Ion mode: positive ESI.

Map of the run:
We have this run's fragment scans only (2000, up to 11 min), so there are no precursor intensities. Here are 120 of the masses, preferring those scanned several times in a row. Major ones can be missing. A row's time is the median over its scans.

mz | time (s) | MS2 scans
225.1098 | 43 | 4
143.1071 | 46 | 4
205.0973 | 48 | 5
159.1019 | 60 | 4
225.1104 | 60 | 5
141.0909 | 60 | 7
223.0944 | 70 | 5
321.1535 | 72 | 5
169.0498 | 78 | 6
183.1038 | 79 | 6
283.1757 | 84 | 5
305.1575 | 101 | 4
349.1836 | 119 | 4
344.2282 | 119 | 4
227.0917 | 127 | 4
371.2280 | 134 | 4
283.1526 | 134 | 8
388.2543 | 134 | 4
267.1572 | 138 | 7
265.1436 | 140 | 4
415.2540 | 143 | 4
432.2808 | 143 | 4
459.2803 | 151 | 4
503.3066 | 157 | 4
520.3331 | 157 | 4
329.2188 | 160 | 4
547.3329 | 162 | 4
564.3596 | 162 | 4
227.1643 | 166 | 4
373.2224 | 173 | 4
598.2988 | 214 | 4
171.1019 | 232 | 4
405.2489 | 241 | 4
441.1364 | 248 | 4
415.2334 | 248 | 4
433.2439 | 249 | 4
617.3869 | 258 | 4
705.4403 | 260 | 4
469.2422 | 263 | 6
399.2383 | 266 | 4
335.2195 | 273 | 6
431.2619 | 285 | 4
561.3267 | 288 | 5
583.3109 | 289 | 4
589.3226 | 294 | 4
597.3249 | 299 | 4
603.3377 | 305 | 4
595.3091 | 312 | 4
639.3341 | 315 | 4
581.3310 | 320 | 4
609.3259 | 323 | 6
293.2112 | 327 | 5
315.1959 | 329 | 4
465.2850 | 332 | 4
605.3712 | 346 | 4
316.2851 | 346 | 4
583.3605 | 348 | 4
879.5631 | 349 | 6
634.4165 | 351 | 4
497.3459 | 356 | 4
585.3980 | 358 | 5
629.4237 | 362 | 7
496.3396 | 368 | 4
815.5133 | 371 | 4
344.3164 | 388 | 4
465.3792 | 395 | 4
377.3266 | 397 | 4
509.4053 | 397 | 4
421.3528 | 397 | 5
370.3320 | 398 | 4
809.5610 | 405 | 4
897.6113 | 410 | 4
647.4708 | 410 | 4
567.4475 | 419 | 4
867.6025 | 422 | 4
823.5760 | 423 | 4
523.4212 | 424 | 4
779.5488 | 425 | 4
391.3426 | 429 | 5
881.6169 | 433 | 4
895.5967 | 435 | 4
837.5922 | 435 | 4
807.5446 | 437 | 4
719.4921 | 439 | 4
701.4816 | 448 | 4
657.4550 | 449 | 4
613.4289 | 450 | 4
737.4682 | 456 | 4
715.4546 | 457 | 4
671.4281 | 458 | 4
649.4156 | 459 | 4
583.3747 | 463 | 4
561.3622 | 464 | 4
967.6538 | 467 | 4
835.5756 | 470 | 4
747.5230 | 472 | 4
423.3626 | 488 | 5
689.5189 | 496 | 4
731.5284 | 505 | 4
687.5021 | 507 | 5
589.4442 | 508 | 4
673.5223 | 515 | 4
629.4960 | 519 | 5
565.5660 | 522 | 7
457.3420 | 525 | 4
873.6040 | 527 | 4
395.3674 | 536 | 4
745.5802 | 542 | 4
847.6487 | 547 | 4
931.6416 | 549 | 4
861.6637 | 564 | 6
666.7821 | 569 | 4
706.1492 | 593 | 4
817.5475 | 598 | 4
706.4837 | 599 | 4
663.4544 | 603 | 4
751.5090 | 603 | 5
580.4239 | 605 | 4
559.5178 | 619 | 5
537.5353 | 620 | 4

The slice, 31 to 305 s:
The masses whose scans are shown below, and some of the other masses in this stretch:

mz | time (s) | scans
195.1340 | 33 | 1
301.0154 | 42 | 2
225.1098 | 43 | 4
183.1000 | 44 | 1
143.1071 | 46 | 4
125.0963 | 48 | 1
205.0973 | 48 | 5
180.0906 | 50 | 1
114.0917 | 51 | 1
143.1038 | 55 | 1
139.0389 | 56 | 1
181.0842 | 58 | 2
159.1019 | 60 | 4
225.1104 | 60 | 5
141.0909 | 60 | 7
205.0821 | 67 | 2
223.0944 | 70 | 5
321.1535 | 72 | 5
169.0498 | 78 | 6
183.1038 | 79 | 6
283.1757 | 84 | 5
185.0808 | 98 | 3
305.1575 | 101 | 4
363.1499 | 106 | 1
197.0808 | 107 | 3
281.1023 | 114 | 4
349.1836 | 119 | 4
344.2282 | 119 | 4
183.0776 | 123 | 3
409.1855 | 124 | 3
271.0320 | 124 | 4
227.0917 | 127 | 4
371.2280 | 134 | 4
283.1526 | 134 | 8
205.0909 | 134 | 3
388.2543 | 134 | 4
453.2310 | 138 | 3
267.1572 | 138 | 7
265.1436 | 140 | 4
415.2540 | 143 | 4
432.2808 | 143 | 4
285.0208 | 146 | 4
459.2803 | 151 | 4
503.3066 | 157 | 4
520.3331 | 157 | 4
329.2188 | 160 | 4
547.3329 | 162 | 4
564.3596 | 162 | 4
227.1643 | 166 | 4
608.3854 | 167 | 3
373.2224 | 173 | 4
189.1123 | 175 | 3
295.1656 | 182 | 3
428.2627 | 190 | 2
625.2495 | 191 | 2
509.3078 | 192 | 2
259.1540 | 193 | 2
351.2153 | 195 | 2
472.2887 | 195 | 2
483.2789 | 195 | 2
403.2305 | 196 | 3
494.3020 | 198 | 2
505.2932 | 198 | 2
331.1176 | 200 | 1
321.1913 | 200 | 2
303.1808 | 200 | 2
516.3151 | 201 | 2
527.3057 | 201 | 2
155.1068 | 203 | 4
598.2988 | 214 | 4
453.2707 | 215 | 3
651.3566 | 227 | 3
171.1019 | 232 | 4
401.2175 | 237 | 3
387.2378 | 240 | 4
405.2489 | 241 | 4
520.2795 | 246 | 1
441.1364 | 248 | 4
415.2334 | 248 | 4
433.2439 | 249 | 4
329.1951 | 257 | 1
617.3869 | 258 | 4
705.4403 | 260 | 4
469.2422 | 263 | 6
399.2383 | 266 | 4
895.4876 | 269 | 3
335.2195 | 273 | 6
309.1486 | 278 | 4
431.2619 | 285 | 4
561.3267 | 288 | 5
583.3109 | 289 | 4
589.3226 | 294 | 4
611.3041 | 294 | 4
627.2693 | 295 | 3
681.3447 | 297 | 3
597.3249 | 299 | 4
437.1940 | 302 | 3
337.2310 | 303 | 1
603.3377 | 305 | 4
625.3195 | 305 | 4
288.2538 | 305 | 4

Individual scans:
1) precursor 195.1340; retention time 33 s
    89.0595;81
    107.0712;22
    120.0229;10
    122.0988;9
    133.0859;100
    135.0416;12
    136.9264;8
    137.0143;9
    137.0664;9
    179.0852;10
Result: Low-mass fragments fit 133.0859 C6H13O3+, 89.0595 C4H9O2+.

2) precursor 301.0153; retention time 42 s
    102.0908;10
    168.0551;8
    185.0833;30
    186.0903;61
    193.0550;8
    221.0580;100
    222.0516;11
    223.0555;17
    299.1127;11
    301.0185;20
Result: Candidate ion formulas, none certain: C10H10ClN4O3S+ 0.10. Precursor loses SO3 to 221.0580.

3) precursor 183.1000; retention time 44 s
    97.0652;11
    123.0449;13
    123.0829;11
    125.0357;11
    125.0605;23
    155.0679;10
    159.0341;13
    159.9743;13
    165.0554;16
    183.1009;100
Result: Precursor loses C2H4 to 155.0679. Low-mass fragments fit 125.0605 C7H9O2+.

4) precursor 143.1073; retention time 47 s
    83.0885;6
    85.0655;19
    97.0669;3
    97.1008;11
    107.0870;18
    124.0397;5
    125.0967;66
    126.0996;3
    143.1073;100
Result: Ion C8H15O2+, likely [M+H]+ of C8H14O2; structure open. This scan alone may not settle the call.
Chance of each structure for C8H14O2 [M+H]+:
CCCC1CCCC(=O)O1 0.26
gamma-Octanolactone, CCCCC1CCC(=O)O1 0.08
4-butyloxolan-2-one, CCCCC1COC(=O)C1 0.06
other 0.60
Peaks:
85.0655 = C5H9O+ loss of C3H6O
97.1008 = C7H13+ loss of CH2O2
125.0967 = C8H13O+ loss of H2O
143.1073 = C8H15O2+ (precursor)

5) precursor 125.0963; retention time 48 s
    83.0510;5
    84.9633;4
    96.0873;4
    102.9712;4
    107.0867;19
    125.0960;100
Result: Comes out with scan 4, and together they fit one molecule, C8H14O2, as [M+H]+ there and [M+H-H2O]+ here. That would make the ion C8H13O+.

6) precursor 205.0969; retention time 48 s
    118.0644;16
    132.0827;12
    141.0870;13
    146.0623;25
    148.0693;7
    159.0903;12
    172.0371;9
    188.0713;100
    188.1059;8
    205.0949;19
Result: [M+H]+ of C11H12N2O2, probably 2-(1H-indol-3-ylmethylamino)acetic acid, O=C(O)CNCc1c[nH]c2ccccc12.
Chance of each structure for C11H12N2O2 [M+H]+:
2-(1H-indol-3-ylmethylamino)acetic acid, O=C(O)CNCc1c[nH]c2ccccc12 0.79
Tryptophan, NC(Cc1c[nH]c2ccccc12)C(=O)O 0.11
other 0.10
Peaks:
118.0644 = C8H8N+ (piece *c1c[nH]c2ccccc12)
188.0713 = C11H10NO2+ loss of NH3
205.0949 = C11H13N2O2+ (precursor)

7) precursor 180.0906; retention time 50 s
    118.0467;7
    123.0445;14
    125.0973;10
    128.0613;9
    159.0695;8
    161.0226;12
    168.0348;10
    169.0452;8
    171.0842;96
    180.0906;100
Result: Low-mass fragments fit 123.0445 C7H7O2+.

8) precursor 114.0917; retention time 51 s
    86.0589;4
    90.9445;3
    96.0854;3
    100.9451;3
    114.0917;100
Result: Tentative composition C6H12NO+.

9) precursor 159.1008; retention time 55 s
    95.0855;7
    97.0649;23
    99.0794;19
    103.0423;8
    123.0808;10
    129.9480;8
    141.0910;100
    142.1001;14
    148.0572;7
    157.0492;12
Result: Ion C8H15O3+, likely [M+H]+ of C8H14O3; structure open. This scan alone may not settle the call.
Peaks:
95.0855 = C7H11+ loss of CH2O2 + H2O
97.0649 = C6H9O+ loss of C2H6O2
123.0808 = C8H11O+ loss of 2 H2O
141.0910 = C8H13O2+ loss of H2O

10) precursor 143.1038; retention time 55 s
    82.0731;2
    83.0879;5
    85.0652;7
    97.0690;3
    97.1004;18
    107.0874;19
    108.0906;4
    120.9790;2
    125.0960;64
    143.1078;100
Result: Low-mass fragments fit 85.0652 C5H9O+.

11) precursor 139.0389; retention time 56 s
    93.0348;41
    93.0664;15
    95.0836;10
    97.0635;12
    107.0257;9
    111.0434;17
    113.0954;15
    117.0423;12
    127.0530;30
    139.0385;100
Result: Ion C7H7O3+, likely [M+H]+ of C7H6O3; structure open.

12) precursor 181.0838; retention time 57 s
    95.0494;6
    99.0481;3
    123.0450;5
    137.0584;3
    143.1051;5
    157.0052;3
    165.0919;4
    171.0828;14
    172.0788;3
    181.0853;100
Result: Elutes with scan 9, and the two masses fit one molecule, C8H14O3, as [M+H]+ there and [M+Na]+ here. From this scan alone: No annotation.

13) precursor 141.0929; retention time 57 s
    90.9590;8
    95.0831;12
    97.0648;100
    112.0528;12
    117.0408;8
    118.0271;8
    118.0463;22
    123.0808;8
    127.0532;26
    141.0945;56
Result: Comes out with scan 9, and together they fit one molecule, C8H14O3, as [M+H]+ there and [M+H-H2O]+ here. From this scan alone: Low-mass fragments fit 123.0808 C8H11O+, 97.0648 C6H9O+.

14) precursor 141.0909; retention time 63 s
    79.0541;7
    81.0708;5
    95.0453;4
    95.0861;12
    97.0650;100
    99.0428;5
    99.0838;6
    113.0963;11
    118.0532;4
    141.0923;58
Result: Comes out with scan 9, and together they fit one molecule, C8H14O3, as [M+H]+ there and [M+H-H2O]+ here. The ion is then C8H13O2+.
Peaks:
79.0541 = C6H7+ loss of C2H6O2
81.0708 = C6H9+ loss of C2H4O2
95.0861 = C7H11+ loss of CH2O2
97.0650 = C6H9O+ loss of C2H4O
113.0963 = C7H13O+ loss of CO
141.0923 = C8H13O2+ (precursor)

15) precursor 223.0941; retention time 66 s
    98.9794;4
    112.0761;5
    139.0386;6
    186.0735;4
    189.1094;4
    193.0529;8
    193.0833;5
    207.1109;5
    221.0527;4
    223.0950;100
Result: Tentative composition C10H16NaO4+. This scan alone may not settle the call.

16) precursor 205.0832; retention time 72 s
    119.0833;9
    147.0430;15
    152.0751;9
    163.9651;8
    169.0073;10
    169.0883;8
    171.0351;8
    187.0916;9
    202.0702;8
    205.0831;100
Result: Composition C10H14NaO3+; not identified further. This scan alone may not settle the call.

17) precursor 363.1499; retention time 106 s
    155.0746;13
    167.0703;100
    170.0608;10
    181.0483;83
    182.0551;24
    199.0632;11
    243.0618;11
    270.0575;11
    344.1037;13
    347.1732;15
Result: Not annotated.

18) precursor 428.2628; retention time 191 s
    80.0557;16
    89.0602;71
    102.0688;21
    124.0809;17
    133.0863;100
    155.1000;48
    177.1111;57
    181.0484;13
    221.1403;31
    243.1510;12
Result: Tentative composition C22H38NO7+. This scan alone may not settle the call.
Peaks:
89.0602 = C4H9O2+
133.0863 = C6H13O3+
221.1403 = C13H19NO2+•

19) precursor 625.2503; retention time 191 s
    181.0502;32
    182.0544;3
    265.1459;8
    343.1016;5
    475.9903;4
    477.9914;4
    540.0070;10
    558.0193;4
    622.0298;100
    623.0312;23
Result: Tentative composition C30H41O14+. Much of the strong signal is not assigned to this ion.

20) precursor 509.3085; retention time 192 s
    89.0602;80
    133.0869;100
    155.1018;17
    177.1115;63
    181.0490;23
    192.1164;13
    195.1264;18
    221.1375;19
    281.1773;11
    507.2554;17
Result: Tentative composition C26H46NaO8+.
Peaks:
89.0602 = C4H9O2+
133.0869 = C6H13O3+
177.1115 = C8H17O4+
181.0490 = C9H9O4+
221.1375 = C10H21O5+

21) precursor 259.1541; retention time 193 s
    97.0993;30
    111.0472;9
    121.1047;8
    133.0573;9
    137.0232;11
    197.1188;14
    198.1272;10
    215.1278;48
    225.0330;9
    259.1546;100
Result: Tentative composition C13H23O5+. This scan alone may not settle the call.

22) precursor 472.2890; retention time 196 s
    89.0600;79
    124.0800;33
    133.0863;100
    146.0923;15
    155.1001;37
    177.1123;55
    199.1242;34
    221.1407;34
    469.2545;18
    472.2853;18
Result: Tentative composition C24H42NO8+. This scan alone may not settle the call.
Peaks:
89.0600 = C4H9O2+
133.0863 = C6H13O3+
177.1123 = C8H17O4+
221.1407 = C13H19NO2+•
472.2853 = C24H42NO8+ (precursor)

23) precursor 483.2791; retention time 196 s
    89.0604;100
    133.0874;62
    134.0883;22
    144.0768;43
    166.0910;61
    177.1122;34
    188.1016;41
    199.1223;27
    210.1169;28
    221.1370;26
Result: Low-mass fragments fit 144.0768 C5H10N3O2+, 89.0604 C4H9O2+.

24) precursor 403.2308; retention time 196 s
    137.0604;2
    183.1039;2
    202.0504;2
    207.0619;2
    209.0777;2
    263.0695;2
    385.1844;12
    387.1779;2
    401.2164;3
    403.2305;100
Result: Tentative composition C24H35O3S+. This scan alone may not settle the call.

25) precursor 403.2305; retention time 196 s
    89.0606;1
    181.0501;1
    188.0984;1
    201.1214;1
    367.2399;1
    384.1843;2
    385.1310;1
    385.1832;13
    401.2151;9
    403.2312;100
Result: Tentative composition C24H35O3S+. This scan alone may not settle the call.

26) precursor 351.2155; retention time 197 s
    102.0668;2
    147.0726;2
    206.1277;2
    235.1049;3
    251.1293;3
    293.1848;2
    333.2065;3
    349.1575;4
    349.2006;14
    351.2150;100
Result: Composition C20H31O5+; not identified further. This scan alone may not settle the call.

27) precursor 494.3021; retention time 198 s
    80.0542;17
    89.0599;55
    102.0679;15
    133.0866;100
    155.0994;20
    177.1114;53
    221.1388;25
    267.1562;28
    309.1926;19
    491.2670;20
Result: Low-mass fragments fit 133.0866 C6H13O3+, 89.0599 C4H9O2+.

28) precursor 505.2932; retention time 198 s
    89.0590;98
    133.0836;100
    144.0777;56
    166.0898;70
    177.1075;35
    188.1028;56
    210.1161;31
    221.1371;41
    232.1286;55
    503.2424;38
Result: Low-mass fragments fit 89.0590 C4H9O2+.

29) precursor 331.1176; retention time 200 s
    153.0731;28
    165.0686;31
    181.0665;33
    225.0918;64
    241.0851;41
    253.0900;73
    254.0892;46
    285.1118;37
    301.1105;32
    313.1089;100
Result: Composition C18H19O6+; not identified further.

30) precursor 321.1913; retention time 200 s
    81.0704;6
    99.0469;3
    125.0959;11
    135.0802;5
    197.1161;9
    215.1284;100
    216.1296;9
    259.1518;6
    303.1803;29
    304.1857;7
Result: Tentative composition C15H29O7+. This ion alone may not settle the call.
Peaks:
81.0704 = C6H9+
125.0959 = C8H13O+
135.0802 = C9H11O+
215.1284 = C11H19O4+
303.1803 = C15H27O6+ loss of H2O

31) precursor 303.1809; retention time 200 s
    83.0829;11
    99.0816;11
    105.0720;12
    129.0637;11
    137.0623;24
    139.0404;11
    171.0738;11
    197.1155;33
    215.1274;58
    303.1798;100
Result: Tentative composition C15H27O6+. This scan alone may not settle the call.

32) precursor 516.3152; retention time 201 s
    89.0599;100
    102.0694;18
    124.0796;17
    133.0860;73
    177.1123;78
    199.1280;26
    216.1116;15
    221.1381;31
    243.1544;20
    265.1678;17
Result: Tentative composition C26H46NO9+. This scan alone may not settle the call.
Peaks:
89.0599 = C4H9O2+
133.0860 = C6H13O3+
177.1123 = C8H17O4+
221.1381 = C10H21O5+
265.1678 = C15H23NO3+•

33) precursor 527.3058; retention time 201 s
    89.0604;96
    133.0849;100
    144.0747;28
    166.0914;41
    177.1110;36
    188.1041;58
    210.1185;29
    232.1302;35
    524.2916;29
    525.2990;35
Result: Tentative composition C24H47O12+. This scan alone may not settle the call.

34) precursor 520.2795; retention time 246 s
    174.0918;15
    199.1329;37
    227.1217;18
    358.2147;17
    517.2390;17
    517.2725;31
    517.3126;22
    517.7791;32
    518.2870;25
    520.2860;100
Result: Unassigned.

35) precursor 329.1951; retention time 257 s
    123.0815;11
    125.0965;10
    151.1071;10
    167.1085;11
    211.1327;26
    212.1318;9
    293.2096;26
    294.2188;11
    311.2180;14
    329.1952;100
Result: Tentative composition C17H29O6+. The call may need more than this one scan.

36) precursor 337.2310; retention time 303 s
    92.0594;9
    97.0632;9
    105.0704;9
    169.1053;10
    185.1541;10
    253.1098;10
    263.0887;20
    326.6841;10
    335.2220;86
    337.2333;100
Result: Low-mass fragments fit 105.0704 C8H9+.

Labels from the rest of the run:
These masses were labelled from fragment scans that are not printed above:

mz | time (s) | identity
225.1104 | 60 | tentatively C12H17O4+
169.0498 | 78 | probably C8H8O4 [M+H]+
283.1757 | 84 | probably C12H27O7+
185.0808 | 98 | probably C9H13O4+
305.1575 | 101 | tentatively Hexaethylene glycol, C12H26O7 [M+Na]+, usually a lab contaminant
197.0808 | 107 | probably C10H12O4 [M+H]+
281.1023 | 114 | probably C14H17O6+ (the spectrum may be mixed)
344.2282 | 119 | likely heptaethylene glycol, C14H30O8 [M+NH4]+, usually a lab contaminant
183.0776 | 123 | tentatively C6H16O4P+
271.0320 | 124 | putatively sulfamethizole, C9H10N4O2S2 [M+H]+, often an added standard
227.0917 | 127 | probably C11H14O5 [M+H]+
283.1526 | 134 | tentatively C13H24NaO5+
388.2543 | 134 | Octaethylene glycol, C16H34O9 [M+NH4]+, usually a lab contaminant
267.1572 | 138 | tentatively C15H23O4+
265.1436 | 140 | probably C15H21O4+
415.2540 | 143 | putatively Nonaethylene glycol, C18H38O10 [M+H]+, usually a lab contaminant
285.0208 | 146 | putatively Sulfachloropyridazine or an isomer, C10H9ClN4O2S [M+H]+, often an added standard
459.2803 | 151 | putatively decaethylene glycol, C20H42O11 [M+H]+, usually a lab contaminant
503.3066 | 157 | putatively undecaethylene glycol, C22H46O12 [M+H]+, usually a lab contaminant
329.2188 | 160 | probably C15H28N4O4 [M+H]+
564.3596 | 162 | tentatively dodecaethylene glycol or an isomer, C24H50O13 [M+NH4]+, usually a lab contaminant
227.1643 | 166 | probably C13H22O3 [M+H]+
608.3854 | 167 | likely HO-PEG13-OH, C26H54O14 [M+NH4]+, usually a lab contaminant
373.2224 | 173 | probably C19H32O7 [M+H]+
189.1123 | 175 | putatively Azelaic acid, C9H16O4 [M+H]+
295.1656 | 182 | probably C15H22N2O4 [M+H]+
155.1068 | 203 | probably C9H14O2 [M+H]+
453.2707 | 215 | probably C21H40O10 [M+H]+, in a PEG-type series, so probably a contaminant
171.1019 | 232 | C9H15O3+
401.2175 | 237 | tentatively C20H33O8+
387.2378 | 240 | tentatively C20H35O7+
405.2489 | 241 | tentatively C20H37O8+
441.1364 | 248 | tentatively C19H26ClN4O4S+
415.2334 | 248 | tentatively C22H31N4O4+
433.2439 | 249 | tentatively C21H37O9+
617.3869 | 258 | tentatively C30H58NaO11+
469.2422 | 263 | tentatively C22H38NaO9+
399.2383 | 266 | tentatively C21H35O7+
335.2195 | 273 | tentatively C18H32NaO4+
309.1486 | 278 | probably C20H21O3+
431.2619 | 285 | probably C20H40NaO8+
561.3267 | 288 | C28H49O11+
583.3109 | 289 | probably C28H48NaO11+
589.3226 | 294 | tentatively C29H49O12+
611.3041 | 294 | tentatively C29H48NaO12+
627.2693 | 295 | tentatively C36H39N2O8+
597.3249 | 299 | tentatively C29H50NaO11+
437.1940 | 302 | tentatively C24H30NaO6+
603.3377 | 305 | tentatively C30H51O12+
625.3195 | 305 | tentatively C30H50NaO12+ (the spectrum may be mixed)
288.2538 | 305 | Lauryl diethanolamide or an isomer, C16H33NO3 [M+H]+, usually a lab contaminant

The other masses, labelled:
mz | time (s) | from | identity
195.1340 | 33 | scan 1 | unlabelled
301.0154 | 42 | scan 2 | unlabelled
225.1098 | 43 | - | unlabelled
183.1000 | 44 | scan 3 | unlabelled
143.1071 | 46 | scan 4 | probably C8H14O2 [M+H]+
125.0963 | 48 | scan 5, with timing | probably [M+H-H2O]+ of the molecule that gives 143.1071 (C8H14O2)
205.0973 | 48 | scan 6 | likely 2-(1H-indol-3-ylmethylamino)acetic acid, C11H12N2O2 [M+H]+
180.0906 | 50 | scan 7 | unlabelled
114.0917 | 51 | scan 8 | tentatively C6H12NO+
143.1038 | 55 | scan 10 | unlabelled
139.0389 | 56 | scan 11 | probably C7H6O3 [M+H]+
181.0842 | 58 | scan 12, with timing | probably [M+Na]+ of the molecule that gives 159.1019 (C8H14O3)
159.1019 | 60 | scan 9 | probably C8H14O3 [M+H]+
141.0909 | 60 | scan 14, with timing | probably [M+H-H2O]+ of the molecule that gives 159.1019 (C8H14O3)
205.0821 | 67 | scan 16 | probably C10H14NaO3+
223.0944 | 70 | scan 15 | tentatively C10H16NaO4+
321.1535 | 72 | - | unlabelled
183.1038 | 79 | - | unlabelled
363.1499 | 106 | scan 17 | unlabelled
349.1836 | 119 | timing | probably [M+Na]+ of the molecule that gives 344.2282 (likely heptaethylene glycol), usually a lab contaminant
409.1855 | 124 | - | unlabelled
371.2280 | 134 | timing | probably [M+H]+ of the molecule that gives 388.2543 (Octaethylene glycol), usually a lab contaminant
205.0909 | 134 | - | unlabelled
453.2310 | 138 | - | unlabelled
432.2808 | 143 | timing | probably [M+NH4]+ of the molecule that gives 415.2540 (putatively Nonaethylene glycol), usually a lab contaminant
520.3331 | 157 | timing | probably [M+NH4]+ of the molecule that gives 503.3066 (putatively undecaethylene glycol), usually a lab contaminant
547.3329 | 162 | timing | probably [M+H]+ of the molecule that gives 564.3596 (tentatively dodecaethylene glycol or an isomer), usually a lab contaminant
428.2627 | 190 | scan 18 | tentatively C22H38NO7+, in a PEG-type series, so probably a contaminant
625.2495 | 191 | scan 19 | tentatively C30H41O14+ (the spectrum may be mixed)
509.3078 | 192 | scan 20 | tentatively C26H46NaO8+, in a PEG-type series, so probably a contaminant
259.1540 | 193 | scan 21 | tentatively C13H23O5+
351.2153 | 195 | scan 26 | probably C20H31O5+
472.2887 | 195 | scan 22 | tentatively C24H42NO8+, in a PEG-type series, so probably a contaminant
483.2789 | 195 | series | probably an ethoxylated polymer, in a series with steps of C2H4O
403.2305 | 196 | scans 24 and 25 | tentatively C24H35O3S+
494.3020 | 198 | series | probably an ethoxylated polymer, in a series with steps of C2H4O
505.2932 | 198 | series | probably an ethoxylated polymer, in a series with steps of C2H4O
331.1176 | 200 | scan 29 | probably C18H19O6+
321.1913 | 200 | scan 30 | tentatively C15H29O7+, in a PEG-type series, so probably a contaminant
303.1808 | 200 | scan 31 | tentatively C15H27O6+
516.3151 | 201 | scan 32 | tentatively C26H46NO9+, in a PEG-type series, so probably a contaminant
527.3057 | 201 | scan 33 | tentatively C24H47O12+, in a PEG-type series, so probably a contaminant
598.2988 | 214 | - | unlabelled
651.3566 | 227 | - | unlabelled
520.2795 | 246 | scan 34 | unlabelled
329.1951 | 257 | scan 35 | tentatively C17H29O6+
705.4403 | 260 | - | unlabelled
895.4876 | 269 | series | probably an ethoxylated polymer, in a series with steps of C2H4O
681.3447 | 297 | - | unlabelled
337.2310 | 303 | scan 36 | unlabelled

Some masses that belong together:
- At 46 s, 2 masses probably come from one molecule, C8H14O2: 143.1071 [M+H]+ and 125.0963 [M+H-H2O]+.
- At 60 s, 3 masses probably come from one molecule, C8H14O3: 159.1019 [M+H]+, 181.0842 [M+Na]+ and 141.0909 [M+H-H2O]+.
- At 119 s, 2 masses probably come from one molecule, likely heptaethylene glycol (C14H30O8), usually a lab contaminant: 344.2282 [M+NH4]+ and 349.1836 [M+Na]+.
- At 134 s, 2 masses probably come from one molecule, Octaethylene glycol (C16H34O9), usually a lab contaminant: 388.2543 [M+NH4]+ and 371.2280 [M+H]+.
- At 143 s, 2 masses probably come from one molecule, putatively Nonaethylene glycol (C18H38O10), usually a lab contaminant: 415.2540 [M+H]+ and 432.2808 [M+NH4]+.
- At 157 s, 2 masses probably come from one molecule, putatively undecaethylene glycol (C22H46O12), usually a lab contaminant: 503.3066 [M+H]+ and 520.3331 [M+NH4]+.
- At 162 s, 2 masses probably come from one molecule, tentatively dodecaethylene glycol or an isomer (C24H50O13), usually a lab contaminant: 564.3596 [M+NH4]+ and 547.3329 [M+H]+.